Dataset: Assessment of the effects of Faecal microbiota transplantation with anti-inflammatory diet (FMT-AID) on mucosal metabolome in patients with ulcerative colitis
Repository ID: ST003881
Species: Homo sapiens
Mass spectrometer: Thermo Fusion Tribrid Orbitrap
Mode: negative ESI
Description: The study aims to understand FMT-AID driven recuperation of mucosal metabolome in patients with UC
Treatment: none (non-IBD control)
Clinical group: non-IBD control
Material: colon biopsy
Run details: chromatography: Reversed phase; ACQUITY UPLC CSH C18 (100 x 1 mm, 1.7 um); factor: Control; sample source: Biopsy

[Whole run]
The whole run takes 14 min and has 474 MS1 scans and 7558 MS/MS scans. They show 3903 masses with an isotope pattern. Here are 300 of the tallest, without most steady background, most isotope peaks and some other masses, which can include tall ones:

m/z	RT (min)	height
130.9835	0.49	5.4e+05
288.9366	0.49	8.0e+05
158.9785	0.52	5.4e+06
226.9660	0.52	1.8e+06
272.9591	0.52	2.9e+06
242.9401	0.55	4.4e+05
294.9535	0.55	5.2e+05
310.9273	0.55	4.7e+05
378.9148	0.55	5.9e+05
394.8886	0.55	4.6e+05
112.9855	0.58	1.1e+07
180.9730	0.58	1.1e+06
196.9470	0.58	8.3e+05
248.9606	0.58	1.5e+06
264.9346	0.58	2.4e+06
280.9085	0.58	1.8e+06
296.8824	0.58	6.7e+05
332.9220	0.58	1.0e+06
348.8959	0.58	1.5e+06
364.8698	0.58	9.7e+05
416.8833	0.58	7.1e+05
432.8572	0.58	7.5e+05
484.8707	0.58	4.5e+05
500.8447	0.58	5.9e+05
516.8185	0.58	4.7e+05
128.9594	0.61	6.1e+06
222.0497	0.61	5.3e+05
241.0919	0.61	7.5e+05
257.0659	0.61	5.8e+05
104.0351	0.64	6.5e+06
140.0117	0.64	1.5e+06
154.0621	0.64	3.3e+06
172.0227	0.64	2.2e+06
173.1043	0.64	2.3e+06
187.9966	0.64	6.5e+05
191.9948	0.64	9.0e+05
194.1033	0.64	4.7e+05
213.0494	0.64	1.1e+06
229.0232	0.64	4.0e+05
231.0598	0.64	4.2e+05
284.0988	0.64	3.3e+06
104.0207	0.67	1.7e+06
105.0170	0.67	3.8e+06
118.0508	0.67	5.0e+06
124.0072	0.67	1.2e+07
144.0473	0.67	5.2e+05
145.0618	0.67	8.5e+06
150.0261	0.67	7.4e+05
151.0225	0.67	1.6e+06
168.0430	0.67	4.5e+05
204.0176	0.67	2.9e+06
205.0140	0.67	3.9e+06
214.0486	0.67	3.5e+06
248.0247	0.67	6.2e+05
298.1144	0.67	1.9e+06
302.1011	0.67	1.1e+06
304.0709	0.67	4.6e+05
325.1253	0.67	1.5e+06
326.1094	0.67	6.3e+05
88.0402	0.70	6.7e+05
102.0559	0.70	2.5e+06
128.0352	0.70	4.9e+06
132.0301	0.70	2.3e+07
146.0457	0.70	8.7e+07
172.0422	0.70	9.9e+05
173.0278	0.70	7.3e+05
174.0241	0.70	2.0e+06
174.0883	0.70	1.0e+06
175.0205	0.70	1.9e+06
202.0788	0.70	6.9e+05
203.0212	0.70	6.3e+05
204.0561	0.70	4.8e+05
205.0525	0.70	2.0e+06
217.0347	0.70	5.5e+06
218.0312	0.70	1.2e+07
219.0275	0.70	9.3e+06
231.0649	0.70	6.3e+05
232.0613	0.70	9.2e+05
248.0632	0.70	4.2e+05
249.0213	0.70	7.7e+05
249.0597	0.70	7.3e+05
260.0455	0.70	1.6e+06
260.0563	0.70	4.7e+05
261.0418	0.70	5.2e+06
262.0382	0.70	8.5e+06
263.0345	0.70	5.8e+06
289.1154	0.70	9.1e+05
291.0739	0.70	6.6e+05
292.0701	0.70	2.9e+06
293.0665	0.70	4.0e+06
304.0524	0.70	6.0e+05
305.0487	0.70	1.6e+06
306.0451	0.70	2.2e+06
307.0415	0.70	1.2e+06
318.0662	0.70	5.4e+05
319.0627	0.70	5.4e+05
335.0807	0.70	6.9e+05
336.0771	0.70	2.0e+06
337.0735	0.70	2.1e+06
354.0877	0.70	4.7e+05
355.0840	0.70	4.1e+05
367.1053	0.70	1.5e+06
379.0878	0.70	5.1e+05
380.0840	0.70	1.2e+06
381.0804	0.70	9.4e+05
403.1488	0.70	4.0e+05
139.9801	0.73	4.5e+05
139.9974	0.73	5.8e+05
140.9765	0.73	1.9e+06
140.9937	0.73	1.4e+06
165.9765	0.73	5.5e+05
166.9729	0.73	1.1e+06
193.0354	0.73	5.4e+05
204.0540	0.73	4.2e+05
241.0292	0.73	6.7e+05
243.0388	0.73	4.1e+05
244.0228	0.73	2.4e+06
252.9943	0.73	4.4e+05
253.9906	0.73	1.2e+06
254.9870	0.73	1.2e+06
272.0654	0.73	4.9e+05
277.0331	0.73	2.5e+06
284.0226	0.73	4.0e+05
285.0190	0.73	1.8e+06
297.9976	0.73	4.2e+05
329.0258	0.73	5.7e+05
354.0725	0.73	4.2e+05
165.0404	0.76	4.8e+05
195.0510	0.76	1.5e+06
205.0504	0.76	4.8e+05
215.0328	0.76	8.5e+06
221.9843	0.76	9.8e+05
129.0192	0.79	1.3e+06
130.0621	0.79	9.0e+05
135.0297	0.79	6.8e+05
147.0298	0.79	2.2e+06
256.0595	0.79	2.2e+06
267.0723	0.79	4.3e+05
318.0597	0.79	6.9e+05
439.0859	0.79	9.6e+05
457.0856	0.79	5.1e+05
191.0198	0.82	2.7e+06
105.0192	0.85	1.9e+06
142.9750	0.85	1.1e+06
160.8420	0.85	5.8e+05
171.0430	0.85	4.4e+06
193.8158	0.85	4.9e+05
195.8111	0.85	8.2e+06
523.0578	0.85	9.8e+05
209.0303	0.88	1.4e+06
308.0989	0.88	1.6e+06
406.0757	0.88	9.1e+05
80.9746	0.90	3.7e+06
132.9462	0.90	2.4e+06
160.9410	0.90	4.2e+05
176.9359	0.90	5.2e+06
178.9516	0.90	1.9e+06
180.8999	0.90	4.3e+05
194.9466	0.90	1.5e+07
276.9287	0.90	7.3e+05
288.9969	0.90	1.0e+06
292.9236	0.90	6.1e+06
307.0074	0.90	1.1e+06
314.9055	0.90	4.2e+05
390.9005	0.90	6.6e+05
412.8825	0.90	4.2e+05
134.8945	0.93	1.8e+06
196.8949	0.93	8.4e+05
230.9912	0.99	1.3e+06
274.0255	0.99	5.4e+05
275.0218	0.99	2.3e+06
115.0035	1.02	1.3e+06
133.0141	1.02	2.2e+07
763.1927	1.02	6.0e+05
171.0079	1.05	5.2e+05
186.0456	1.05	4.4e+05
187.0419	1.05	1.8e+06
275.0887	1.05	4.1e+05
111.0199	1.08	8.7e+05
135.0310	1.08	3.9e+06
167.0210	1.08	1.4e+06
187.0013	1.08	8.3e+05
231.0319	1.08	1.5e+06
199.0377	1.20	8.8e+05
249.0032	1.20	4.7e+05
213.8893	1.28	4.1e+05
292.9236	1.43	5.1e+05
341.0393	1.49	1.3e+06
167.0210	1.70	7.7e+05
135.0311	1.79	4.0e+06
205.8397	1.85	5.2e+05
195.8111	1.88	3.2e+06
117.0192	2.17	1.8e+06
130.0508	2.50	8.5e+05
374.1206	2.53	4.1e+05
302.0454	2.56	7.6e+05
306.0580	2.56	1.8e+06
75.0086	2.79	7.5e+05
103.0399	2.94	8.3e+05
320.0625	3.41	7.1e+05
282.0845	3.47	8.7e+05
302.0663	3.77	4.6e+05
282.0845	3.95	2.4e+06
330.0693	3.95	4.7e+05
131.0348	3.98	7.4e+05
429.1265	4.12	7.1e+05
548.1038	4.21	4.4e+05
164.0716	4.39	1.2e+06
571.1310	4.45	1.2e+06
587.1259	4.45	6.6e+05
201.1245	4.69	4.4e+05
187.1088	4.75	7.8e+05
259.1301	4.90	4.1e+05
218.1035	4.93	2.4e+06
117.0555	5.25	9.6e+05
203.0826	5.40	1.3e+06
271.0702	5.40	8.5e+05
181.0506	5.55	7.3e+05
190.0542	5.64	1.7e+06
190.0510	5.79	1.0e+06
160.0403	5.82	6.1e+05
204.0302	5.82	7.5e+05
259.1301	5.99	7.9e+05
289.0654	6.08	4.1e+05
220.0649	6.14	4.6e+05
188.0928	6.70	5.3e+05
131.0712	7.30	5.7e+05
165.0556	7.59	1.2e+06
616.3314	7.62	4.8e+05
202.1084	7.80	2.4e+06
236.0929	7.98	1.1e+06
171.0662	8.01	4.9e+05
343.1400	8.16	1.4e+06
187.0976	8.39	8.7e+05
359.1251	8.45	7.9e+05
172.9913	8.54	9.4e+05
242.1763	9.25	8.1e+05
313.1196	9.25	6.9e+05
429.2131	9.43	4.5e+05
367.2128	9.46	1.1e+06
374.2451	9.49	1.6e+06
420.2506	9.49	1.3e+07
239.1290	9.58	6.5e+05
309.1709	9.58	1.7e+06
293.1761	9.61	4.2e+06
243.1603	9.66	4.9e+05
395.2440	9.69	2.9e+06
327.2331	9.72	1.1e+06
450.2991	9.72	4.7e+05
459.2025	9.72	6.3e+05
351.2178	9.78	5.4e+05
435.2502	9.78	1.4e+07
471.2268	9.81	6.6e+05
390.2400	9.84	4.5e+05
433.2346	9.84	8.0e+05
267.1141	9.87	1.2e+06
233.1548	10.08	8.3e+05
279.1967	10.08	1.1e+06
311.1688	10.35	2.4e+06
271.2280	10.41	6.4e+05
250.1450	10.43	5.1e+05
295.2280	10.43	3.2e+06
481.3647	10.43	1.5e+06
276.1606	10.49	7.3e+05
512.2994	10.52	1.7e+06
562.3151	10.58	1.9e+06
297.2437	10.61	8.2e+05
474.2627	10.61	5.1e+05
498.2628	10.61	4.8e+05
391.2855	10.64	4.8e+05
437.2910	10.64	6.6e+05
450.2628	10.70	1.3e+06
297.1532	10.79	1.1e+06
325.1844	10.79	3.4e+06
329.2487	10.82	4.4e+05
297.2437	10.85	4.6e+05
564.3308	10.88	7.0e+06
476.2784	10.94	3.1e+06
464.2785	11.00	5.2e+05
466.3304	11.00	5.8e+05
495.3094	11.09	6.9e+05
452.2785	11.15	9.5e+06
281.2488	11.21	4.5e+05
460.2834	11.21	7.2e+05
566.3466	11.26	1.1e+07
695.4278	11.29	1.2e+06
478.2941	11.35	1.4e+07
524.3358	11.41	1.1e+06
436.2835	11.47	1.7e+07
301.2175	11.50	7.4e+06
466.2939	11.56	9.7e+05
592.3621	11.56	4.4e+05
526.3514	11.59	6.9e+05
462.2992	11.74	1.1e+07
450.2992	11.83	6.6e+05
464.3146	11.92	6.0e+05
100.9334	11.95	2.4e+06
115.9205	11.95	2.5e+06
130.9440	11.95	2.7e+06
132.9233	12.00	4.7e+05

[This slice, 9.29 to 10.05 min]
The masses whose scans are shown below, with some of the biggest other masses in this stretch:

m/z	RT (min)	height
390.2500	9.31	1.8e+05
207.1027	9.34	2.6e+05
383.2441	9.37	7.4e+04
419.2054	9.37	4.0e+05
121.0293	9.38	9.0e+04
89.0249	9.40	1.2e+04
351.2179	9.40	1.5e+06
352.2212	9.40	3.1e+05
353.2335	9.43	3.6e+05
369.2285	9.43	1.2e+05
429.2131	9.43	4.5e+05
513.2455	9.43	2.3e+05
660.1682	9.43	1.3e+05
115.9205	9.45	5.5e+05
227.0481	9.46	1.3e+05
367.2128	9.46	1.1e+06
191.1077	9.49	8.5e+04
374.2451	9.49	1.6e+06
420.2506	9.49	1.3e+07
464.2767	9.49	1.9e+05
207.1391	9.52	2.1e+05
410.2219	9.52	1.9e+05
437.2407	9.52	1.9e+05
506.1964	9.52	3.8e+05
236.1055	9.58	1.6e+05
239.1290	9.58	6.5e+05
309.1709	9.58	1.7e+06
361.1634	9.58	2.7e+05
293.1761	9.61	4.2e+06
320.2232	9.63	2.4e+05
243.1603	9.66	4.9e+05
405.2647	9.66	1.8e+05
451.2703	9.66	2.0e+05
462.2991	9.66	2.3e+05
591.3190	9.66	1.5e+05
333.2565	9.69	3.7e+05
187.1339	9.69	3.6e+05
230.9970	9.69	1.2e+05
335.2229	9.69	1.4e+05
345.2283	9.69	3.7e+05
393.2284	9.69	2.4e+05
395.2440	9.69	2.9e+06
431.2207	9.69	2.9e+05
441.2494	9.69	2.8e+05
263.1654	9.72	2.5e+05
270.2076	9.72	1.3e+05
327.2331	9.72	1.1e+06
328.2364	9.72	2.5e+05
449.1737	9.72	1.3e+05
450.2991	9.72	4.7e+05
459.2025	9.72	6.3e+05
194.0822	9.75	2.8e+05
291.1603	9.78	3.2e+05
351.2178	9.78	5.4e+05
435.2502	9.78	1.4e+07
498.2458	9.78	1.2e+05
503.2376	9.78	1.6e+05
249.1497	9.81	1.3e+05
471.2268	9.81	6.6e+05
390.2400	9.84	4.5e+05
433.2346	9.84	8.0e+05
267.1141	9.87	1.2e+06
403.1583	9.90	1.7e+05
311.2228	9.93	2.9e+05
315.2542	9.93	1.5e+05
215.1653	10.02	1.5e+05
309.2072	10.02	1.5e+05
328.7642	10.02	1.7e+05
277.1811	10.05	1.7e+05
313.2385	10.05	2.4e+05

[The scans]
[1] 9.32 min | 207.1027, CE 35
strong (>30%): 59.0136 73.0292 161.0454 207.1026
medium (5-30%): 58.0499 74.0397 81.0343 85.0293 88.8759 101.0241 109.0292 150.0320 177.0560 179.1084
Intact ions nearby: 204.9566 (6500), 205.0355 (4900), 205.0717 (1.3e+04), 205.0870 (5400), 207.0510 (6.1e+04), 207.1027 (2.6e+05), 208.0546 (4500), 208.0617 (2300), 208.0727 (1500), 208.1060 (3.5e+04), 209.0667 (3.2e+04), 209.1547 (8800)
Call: Ion C12H15O3-, likely [M-H]- of C12H16O3; structure open. (p = 0.88).
Ranked candidates for C12H16O3 [M-H]-: 3-hydroxy-2-methyl-5-pentylcyclohexa-2,5-diene-1,4-dione, CCCCCC1=CC(=O)C(C)=C(O)C1=O 0.14; Elemicin, C=CCc1cc(OC)c(OC)c(OC)c1 0.04; none of these 0.82
Annotated peaks: 59.0136 = C2H3O2-; 73.0292 = C3H5O2-; 81.0343 = C5H5O-; 85.0293 = C4H5O2-; 101.0241 = C4H5O3-; 109.0292 = C6H5O2- (loss of C6H10O); 150.0320 = C8H6O3-•; 177.0560 = C10H9O3- (loss of C2H6); 207.1026 = C12H15O3- (precursor)

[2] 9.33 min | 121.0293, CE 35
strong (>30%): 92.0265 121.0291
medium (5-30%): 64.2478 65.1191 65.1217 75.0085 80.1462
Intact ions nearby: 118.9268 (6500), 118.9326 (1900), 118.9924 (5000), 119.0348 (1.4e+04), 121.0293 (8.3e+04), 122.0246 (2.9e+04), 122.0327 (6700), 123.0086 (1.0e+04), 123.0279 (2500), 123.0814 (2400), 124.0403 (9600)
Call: [M-H]- of C7H6O2; a weak lead is 4-hydroxybenzaldehyde, O=Cc1ccc(O)cc1 or something close to it.

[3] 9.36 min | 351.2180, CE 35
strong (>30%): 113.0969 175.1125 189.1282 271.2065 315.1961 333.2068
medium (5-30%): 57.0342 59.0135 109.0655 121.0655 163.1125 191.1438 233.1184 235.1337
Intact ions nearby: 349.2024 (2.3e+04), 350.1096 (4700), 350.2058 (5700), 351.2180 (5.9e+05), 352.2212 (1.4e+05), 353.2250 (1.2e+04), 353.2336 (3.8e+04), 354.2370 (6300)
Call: C20H32O5, seen as [M-H]-. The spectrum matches Prostaglandin E2, C(C=CCCCC(=O)O)C1C(=O)CC(O)C1C=CC(O)CCCCC (MSI level 2). The isomer prostaglandin h2 (CCCCCC(O)C=CC1C2CC(OO2)C1CC=CCCCC(=O)O) fits about as well.
Annotated peaks: 57.0342 = C3H5O-; 59.0135 = C2H3O2-; 109.0655 = C7H9O-; 113.0969 = C7H13O-; 121.0655 = C8H9O-; 163.1125 = C11H15O-; 175.1125 = C12H15O-; 189.1282 = C13H17O-; 191.1438 = C13H19O-; 233.1184 = C14H17O3-; 235.1337 = C14H19O3-; 271.2065 = C19H27O- (loss of CH4O4); 315.1961 = C20H27O3- (loss of 2 H2O); 333.2068 = C20H29O4- (loss of H2O)

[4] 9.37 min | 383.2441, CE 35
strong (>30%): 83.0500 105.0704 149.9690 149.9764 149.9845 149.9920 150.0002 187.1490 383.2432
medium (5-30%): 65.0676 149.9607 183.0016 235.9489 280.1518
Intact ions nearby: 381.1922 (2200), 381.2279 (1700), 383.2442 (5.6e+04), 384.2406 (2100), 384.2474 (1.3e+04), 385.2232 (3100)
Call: The ion is C21H35O6-. A better scan would help confirm this. Much of the strong signal is not assigned to this ion.

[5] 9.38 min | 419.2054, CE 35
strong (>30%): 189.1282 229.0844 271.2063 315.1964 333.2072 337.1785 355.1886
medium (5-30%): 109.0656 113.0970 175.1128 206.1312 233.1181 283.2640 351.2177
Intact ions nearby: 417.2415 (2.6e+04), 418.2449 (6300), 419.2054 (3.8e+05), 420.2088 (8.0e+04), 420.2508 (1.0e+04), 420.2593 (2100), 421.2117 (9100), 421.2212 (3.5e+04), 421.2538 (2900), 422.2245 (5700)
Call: Comes out with scan 3, and the two masses fit one molecule, C20H32O5, as [M-H]- there and [M-H+HCOONa]- here. That would make the ion C21H32NaO7-.
Annotated peaks: 109.0656 = C7H9O-; 113.0970 = C7H13O-; 175.1128 = C12H15O-; 189.1282 = C13H17O-; 229.0844 = C12H14NaO3-; 233.1181 = C14H17O3-; 271.2063 = C19H27O-; 315.1964 = C20H27O3-; 333.2072 = C20H29O4- (loss of CH3NaO3); 351.2177 = C20H31O5- (loss of CHNaO2); 355.1886 = C20H28NaO4- (loss of CH2O2 + H2O)

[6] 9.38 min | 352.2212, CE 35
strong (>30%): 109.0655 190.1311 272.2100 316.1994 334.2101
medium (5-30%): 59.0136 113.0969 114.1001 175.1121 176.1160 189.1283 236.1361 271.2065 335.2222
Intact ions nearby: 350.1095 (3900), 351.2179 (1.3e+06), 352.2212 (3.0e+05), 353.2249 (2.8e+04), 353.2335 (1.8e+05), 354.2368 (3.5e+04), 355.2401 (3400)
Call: The ion is C20H31O5-. What was isolated is the M+1 isotope of that ion.

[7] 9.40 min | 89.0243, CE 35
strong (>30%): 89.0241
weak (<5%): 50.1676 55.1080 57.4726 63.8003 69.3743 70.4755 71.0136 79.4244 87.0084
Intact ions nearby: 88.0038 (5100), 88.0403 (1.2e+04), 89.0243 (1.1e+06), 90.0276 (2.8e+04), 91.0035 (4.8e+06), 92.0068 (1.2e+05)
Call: The ion is C3H5O3-. A better scan would help confirm this.

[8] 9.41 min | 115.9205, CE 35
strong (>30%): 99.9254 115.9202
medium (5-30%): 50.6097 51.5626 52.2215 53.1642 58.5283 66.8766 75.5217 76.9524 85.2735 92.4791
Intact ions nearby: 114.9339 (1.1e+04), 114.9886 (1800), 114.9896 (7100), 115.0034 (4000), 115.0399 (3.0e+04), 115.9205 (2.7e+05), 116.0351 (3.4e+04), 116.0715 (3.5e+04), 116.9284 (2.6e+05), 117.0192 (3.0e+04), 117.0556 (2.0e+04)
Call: Likely inorganic or metal-containing ion. A better scan would help confirm this. (p = 0.78)

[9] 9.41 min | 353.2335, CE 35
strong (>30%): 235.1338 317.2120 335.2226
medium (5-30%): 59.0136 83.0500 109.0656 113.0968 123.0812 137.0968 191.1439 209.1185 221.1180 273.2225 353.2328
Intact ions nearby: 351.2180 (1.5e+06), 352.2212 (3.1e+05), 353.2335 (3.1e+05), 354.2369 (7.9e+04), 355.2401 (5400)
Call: Formula C20H34O5, ion [M-H]-. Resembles alprostadil (CCCCCC(O)C=CC1C(O)CC(=O)C1CCCCCCC(=O)O) but not peak for peak; possibly an isomer. Alternative with the same formula: Prostaglandin H1 (CCCCCC(O)C=CC1C2CC(OO2)C1CCCCCCC(=O)O). Compound class: Lipids and lipid-like molecules > Fatty Acyls.
Annotated peaks: 59.0136 = C2H3O2-; 109.0656 = C7H9O-; 113.0968 = C7H13O-; 123.0812 = C8H11O-; 137.0968 = C9H13O-; 191.1439 = C13H19O-; 209.1185 = C12H17O3-; 221.1180 = C13H17O3-; 235.1338 = C14H19O3-; 273.2225 = C19H29O- (loss of CH4O4); 317.2120 = C20H29O3- (loss of 2 H2O); 335.2226 = C20H31O4- (loss of H2O); 353.2328 = C20H33O5- (precursor)

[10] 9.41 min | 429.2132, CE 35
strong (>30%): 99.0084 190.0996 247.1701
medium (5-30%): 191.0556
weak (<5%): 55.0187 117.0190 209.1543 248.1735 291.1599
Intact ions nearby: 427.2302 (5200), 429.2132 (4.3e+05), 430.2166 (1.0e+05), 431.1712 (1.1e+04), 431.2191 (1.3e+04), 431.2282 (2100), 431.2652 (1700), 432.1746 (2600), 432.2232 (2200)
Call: Ion formula probably C21H33O9-. (p = 0.83).
Annotated peaks: 99.0084 = C4H3O3-; 190.0996 = C12H14O2-•; 191.0556 = C7H11O6-; 247.1701 = C16H23O2-

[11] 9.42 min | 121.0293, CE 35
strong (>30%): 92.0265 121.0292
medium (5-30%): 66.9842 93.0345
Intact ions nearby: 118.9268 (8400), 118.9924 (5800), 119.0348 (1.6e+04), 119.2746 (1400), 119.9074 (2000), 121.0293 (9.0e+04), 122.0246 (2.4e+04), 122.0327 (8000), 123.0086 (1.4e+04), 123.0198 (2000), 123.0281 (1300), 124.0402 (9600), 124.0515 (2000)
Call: Ion C7H5O2-, likely [M-H]- of C7H6O2; structure open. (p = 0.78).
Annotated peaks: 92.0265 = C6H4O-•; 93.0345 = C6H5O- (loss of CO); 121.0292 = C7H5O2- (precursor)

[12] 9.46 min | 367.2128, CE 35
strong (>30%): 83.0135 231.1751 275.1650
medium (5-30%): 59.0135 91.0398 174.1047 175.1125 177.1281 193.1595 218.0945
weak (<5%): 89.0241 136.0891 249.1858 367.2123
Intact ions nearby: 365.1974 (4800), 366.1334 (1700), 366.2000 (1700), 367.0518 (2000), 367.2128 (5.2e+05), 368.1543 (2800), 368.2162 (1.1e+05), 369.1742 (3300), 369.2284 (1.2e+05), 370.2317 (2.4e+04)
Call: Ion C20H31O6-, likely [M-H]- of C20H32O6; structure open. (p = 0.99). Class: Prenol lipids.
Annotated peaks: 59.0135 = C2H3O2-; 83.0135 = C4H3O2-; 91.0398 = C3H7O3-; 174.1047 = C12H14O-•; 175.1125 = C12H15O-; 177.1281 = C12H17O-; 193.1595 = C13H21O-; 218.0945 = C13H14O3-•; 231.1751 = C16H23O-; 275.1650 = C17H23O3- (loss of C3H8O3); 367.2123 = C20H31O6- (precursor)

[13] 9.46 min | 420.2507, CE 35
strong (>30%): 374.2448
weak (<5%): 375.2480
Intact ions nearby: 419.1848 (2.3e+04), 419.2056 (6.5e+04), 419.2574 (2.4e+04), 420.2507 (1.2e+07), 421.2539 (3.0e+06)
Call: The ion is C22H34N3O5-. (p = 0.98). Class: Benzene and substituted derivatives.
Annotated peaks: 374.2448 = C21H32N3O3- (loss of CH2O2)

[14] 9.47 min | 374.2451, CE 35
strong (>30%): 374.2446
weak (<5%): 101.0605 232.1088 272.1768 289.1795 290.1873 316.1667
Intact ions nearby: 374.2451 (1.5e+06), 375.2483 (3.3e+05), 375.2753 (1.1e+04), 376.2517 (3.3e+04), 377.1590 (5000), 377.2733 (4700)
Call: Comes out with scan 13, and together they fit one molecule, C21H33N3O3, as [M+HCOO]- there and [M-H]- here. So this ion is probably C21H32N3O3-.
Annotated peaks: 101.0605 = C5H9O2-; 232.1088 = C12H14N3O2-; 272.1768 = C16H22N3O-; 289.1795 = C18H25O3- (loss of C3H7N3); 290.1873 = C16H24N3O2- (loss of C5H8O); 316.1667 = C17H22N3O3- (loss of C4H10); 374.2446 = C21H32N3O3- (precursor)

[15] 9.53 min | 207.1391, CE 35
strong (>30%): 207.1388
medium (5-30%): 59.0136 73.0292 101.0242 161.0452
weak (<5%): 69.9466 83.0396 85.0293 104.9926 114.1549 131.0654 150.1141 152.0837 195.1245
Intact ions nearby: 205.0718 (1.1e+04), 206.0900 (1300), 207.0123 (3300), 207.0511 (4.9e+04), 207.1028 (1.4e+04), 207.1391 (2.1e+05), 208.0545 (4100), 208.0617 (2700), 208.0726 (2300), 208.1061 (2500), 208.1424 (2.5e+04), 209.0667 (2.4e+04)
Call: Ion C13H19O2-, likely [M-H]- of C13H20O2; structure open. (p = 0.93).
Annotated peaks: 59.0136 = C2H3O2-; 73.0292 = C3H5O2-; 85.0293 = C4H5O2-; 152.0837 = C9H12O2-•; 207.1388 = C13H19O2- (precursor)

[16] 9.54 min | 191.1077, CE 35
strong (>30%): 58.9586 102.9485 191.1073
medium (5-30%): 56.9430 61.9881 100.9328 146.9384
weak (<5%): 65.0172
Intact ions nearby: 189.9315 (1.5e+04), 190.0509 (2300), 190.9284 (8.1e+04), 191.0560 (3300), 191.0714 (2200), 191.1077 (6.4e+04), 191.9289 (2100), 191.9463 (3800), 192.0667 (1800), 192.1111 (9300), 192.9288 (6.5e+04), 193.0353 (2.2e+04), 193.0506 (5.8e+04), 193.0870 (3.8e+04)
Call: Ion formula probably C12H15O2-. Much of the strong signal is not assigned to this ion. The spectrum may be mixed.

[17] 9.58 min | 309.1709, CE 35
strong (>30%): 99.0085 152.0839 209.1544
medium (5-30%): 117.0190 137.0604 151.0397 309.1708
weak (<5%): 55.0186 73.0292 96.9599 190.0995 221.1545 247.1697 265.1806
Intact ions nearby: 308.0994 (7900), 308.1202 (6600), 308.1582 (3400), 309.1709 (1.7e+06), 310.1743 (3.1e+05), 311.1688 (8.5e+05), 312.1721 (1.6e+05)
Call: The ion is C17H25O5-. (p = 1.00).
Annotated peaks: 99.0085 = C4H3O3-; 117.0190 = C4H5O4-; 137.0604 = C8H9O2-; 151.0397 = C8H7O3-; 152.0839 = C9H12O2-•; 209.1544 = C13H21O2-; 265.1806 = C16H25O3- (loss of CO2); 309.1708 = C17H25O5- (precursor)

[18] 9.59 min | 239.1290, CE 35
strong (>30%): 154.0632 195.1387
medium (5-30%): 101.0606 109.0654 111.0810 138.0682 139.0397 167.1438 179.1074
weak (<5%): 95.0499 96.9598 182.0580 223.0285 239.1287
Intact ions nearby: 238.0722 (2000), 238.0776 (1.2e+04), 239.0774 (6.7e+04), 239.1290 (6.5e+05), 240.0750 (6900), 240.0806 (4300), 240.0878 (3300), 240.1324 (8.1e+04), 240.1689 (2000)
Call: Ion C13H19O4-, likely [M-H]- of C13H20O4; structure open. (p = 0.98).
Ranked candidates for C13H20O4 [M-H]-: CC(C)CC(=O)C1=C(O)C(CC(C)C)OC1=O 0.07; CC(C)(C)C(=O)C1(O)OC(=O)C=C1C(C)(C)C (in silico) 0.07; none of these 0.86
Annotated peaks: 101.0606 = C5H9O2-; 109.0654 = C7H9O-; 111.0810 = C7H11O-; 139.0397 = C7H7O3-; 154.0632 = C8H10O3-•; 167.1438 = C11H19O- (loss of C2O3); 179.1074 = C11H15O2- (loss of C2H4O2); 195.1387 = C12H19O2- (loss of CO2); 239.1287 = C13H19O4- (precursor)

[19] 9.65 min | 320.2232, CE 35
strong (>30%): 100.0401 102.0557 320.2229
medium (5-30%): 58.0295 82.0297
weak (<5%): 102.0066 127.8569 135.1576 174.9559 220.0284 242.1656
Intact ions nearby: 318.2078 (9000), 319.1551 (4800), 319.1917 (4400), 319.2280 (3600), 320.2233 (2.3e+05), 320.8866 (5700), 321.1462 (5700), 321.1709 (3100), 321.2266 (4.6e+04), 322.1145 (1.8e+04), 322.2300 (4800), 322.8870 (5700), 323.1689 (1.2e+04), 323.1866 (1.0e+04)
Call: Ion C19H30NO3-, likely [M-H]- of C19H31NO3; structure open. (p = 0.99). Class: Benzene and substituted derivatives.
Ranked candidates for C19H31NO3 [M-H]-: CC(C)(C)c1cc(CCC(=O)NCCO)cc(C(C)(C)C)c1O 0.49; none of these 0.51
Annotated peaks: 58.0295 = C2H4NO-; 82.0297 = C4H4NO-; 100.0401 = C4H6NO2-; 102.0557 = C4H8NO2-; 320.2229 = C19H30NO3- (precursor)

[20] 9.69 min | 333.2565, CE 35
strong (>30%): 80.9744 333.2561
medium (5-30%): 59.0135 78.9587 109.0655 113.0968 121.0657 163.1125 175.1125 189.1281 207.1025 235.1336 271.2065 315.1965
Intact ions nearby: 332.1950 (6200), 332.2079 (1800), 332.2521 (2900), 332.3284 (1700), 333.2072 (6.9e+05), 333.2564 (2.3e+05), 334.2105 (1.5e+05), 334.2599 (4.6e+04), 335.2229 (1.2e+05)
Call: Ion formula probably C18H38O3P-. (p = 0.68) The spectrum may be mixed.
Annotated peaks: 78.9587 = O3P-; 80.9744 = H2O3P-; 333.2561 = C18H38O3P- (precursor)

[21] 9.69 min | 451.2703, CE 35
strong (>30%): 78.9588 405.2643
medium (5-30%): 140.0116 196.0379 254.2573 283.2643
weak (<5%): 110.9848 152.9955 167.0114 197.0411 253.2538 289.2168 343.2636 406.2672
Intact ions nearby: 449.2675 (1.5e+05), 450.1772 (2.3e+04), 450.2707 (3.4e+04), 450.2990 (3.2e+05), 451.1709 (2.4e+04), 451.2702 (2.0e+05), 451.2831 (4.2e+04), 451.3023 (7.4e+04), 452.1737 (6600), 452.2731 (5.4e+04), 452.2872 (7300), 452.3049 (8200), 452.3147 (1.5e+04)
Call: The ion is C25H39O7-. (p = 0.99). Class: Steroids and steroid derivatives.
Annotated peaks: 140.0116 = C6H4O4-•; 196.0379 = C9H8O5-•; 253.2538 = C17H33O-; 283.2643 = C18H35O2-; 405.2643 = C24H37O5- (loss of CH2O2)

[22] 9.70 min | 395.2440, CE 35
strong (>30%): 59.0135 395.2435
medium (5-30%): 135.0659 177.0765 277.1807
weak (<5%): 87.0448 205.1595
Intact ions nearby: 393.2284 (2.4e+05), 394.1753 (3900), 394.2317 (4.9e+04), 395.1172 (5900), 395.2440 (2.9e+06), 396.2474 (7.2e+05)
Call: The ion is C22H35O6-. (p = 1.00).
Annotated peaks: 59.0135 = C2H3O2-; 87.0448 = C4H7O2-; 135.0659 = C5H11O4-; 177.0765 = C7H13O5-; 277.1807 = C17H25O3-; 395.2435 = C22H35O6- (precursor)

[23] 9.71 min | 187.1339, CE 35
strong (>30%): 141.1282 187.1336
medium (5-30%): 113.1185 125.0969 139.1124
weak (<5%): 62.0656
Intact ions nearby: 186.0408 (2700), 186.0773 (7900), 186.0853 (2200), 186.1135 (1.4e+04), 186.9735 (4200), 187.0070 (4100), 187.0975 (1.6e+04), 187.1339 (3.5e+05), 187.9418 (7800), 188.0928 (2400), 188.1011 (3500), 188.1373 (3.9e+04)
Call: The ion is C10H19O3-. (p = 1.00). Class: Fatty Acyls.
Annotated peaks: 125.0969 = C8H13O- (loss of C2H6O2); 139.1124 = C9H15O- (loss of CH4O2); 141.1282 = C9H17O- (loss of CH2O2); 187.1336 = C10H19O3- (precursor)

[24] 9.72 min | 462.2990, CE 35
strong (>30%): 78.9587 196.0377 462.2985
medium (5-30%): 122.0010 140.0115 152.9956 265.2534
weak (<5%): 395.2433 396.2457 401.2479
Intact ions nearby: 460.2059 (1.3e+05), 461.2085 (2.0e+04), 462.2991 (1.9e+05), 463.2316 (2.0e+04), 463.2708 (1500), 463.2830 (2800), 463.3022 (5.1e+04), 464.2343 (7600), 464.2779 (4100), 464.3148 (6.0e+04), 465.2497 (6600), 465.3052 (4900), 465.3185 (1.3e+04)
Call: Ion C23H45NO6P-, likely [M-H]- of C23H46NO6P; structure open. (p = 1.00).
Annotated peaks: 78.9587 = O3P-; 122.0010 = C2H5NO3P-; 140.0115 = C2H7NO4P-; 152.9956 = C3H6O5P-; 196.0377 = C5H11NO5P-; 265.2534 = C18H33O-; 462.2985 = C23H45NO6P- (precursor)

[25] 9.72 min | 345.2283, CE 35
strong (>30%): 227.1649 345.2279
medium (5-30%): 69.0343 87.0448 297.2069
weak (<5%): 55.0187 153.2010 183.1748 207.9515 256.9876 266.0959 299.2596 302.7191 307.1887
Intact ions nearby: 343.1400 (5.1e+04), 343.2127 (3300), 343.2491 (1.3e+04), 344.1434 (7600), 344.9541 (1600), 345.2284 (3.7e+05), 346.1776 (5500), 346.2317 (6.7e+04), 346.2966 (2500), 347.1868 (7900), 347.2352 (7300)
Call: Ion C18H33O6-, likely [M-H]- of C18H34O6; structure open. (p = 0.98).
Ranked candidates for C18H34O6 [M-H]-: OCC1COC(CCCCCCCCC2OCC(CO)CO2)OC1 0.15; none of these 0.85
Annotated peaks: 55.0187 = C3H3O-; 69.0343 = C4H5O-; 87.0448 = C4H7O2-; 183.1748 = C12H23O-; 227.1649 = C13H23O3-; 297.2069 = C17H29O4- (loss of CH4O2); 345.2279 = C18H33O6- (precursor)

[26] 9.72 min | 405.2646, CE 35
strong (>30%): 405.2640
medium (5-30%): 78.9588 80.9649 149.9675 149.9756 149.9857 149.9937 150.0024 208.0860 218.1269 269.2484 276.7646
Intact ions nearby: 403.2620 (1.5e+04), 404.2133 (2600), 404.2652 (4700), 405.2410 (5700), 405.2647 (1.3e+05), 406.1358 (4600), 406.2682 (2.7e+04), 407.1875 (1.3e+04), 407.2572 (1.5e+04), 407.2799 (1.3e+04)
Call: Ion formula probably C24H37O5-. This ion alone may not settle the call. Much of the strong signal is not assigned to this ion.

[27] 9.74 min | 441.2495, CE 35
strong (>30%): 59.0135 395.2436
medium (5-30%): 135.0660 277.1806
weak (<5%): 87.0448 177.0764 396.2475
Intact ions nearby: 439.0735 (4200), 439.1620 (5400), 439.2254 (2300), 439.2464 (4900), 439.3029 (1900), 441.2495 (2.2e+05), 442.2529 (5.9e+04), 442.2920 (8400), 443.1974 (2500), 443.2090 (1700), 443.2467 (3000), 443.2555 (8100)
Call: Comes out with scan 22, and together they fit one molecule, C22H36O6, as [M-H]- there and [M+HCOO]- here. The ion is then C23H37O8-.
Annotated peaks: 59.0135 = C2H3O2-; 135.0660 = C5H11O4-; 177.0764 = C7H13O5-; 277.1806 = C17H25O3-; 395.2436 = C22H35O6- (loss of CH2O2)

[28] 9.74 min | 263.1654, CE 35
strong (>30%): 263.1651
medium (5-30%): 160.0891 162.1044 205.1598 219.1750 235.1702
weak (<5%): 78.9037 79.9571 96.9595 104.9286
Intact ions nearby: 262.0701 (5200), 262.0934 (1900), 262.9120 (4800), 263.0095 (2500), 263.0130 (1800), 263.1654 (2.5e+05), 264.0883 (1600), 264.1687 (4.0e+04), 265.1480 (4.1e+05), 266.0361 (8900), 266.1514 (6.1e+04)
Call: Ion C16H23O3-, likely [M-H]- of C16H24O3; structure open. (p = 0.92).
Ranked candidates for C16H24O3 [M-H]-: 2-(3,5-ditert-butyl-4-hydroxyphenyl)acetic acid, CC(C)(C)c1cc(CC(=O)O)cc(C(C)(C)C)c1O 0.18; (3,5-ditert-butylphenyl)methyl hydrogen carbonate, CC(C)(C)c1cc(COC(=O)O)cc(C(C)(C)C)c1 0.03; none of these 0.79
Annotated peaks: 160.0891 = C11H12O-•; 162.1044 = C11H14O-•; 205.1598 = C14H21O- (loss of C2H2O2); 219.1750 = C15H23O- (loss of CO2); 235.1702 = C15H23O2- (loss of CO); 263.1651 = C16H23O3- (precursor)

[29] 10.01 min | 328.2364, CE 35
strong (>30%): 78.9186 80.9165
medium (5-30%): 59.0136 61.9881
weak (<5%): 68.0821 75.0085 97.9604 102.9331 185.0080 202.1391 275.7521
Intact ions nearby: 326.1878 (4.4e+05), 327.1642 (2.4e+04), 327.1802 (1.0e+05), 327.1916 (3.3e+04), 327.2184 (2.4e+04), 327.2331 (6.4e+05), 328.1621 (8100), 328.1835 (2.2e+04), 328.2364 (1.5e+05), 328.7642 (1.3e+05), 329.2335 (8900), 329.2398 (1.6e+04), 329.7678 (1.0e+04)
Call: The ion is C22H31O2-. What was isolated is the M+1 isotope of that ion. The spectrum may be mixed.

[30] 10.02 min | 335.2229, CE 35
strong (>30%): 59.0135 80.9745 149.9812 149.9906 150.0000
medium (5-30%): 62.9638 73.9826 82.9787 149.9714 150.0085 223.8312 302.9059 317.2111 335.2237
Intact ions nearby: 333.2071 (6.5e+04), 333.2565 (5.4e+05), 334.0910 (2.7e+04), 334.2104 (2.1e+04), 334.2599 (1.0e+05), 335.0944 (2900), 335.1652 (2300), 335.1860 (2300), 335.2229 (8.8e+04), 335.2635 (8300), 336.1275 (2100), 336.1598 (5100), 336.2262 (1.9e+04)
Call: Ion formula probably C20H31O4-. Much of the strong signal is not assigned to this ion.

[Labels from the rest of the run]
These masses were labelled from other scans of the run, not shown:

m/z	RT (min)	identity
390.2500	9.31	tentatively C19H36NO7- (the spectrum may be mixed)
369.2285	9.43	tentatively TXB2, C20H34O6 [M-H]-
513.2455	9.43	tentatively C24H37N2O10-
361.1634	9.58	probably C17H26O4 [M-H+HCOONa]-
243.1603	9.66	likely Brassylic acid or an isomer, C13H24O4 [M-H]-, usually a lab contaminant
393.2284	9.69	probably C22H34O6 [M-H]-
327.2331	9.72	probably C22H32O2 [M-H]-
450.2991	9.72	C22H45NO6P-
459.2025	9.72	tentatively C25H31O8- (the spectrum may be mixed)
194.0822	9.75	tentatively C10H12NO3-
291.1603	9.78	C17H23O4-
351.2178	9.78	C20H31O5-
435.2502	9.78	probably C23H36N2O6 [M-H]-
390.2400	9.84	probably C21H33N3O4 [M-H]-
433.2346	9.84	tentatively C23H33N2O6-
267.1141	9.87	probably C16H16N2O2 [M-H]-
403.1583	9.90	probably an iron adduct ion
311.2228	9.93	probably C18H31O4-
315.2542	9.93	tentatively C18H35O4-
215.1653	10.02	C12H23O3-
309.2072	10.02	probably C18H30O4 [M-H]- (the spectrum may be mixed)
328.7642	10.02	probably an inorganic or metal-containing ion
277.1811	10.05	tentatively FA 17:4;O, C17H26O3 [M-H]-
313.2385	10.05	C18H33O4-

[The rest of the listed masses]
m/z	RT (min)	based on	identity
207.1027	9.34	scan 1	probably C12H16O3 [M-H]-
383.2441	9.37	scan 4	probably C21H35O6- (the spectrum may be mixed)
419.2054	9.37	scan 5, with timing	probably [M-H+HCOONa]- of the molecule that gives 351.2179 (putatively Prostaglandin E2 or an isomer)
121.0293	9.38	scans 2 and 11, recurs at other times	tentatively 4-hydroxybenzaldehyde or an isomer, C7H6O2 [M-H]- (perhaps background, or a peak's tail)
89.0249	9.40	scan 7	probably C3H5O3-
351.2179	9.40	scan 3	putatively Prostaglandin E2 or an isomer, C20H32O5 [M-H]-
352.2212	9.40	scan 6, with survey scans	probably an isotope peak of 351.2179
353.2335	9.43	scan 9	tentatively alprostadil or an isomer, C20H34O5 [M-H]-
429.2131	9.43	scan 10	tentatively C21H33O9-
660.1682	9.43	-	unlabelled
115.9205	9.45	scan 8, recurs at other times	probably an inorganic or metal-containing ion (perhaps background, or a peak's tail)
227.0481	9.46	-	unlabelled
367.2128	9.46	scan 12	probably C20H32O6 [M-H]-
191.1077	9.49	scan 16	tentatively C12H15O2- (the spectrum may be mixed)
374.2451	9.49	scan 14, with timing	probably [M-H]- of the molecule that gives 420.2506 (C21H33N3O3)
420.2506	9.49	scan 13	C22H34N3O5-, which with 374.2451, 410.2219 and 437.2407 fits [M+HCOO]- of C21H33N3O3
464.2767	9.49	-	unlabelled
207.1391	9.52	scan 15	probably C13H20O2 [M-H]-
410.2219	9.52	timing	probably [M+Cl]- of the molecule that gives 420.2506 (C21H33N3O3)
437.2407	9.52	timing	probably [M+NO3]- of the molecule that gives 420.2506 (C21H33N3O3)
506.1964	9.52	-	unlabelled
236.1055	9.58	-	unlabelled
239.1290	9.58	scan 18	probably C13H20O4 [M-H]-
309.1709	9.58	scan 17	C17H25O5-
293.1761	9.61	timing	probably [M-H]- of the molecule that gives 361.1634 (C17H26O4)
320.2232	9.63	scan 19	probably C19H31NO3 [M-H]-
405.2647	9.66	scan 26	tentatively C24H37O5- (the spectrum may be mixed)
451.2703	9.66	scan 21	C25H39O7-
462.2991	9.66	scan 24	probably C23H46NO6P [M-H]-
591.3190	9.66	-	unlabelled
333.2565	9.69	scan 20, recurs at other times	tentatively C18H38O3P- (the spectrum may be mixed) (perhaps background, or a peak's tail)
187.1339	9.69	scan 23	C10H19O3-
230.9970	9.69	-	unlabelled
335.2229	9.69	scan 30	tentatively C20H31O4- (the spectrum may be mixed)
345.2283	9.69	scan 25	probably C18H34O6 [M-H]-
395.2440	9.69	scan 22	C22H35O6-, which with 441.2494 and 431.2207 fits [M-H]- of C22H36O6
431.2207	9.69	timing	probably [M+Cl]- of the molecule that gives 395.2440 (C22H36O6)
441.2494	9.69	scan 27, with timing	probably [M+HCOO]- of the molecule that gives 395.2440 (C22H36O6)
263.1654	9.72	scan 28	probably C16H24O3 [M-H]-
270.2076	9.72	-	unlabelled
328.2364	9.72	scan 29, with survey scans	probably an isotope peak of 327.2331
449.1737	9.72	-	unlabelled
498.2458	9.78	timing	probably [M+NO3]- of the molecule that gives 435.2502 (C23H36N2O6)
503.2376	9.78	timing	probably [M-H+HCOONa]- of the molecule that gives 435.2502 (C23H36N2O6)
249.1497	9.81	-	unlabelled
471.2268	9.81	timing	probably [M+Cl]- of the molecule that gives 435.2502 (C23H36N2O6)

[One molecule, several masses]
- At 9.40 min, 2 masses probably come from one molecule, putatively Prostaglandin E2 or an isomer (C20H32O5): 351.2179 [M-H]- and 419.2054 [M-H+HCOONa]-.
- At 9.49 min, 4 masses probably come from one molecule, C21H33N3O3: 420.2506 [M+HCOO]-, 374.2451 [M-H]-, 410.2219 [M+Cl]- and 437.2407 [M+NO3]-.
- At 9.58 min, 2 masses probably come from one molecule, C17H26O4: 361.1634 [M-H+HCOONa]- and 293.1761 [M-H]-.
- At 9.69 min, 3 masses probably come from one molecule, C22H36O6: 395.2440 [M-H]-, 441.2494 [M+HCOO]- and 431.2207 [M+Cl]-.
- At 9.78 min, 4 masses probably come from one molecule, C23H36N2O6: 435.2502 [M-H]-, 471.2268 [M+Cl]-, 498.2458 [M+NO3]- and 503.2376 [M-H+HCOONa]-.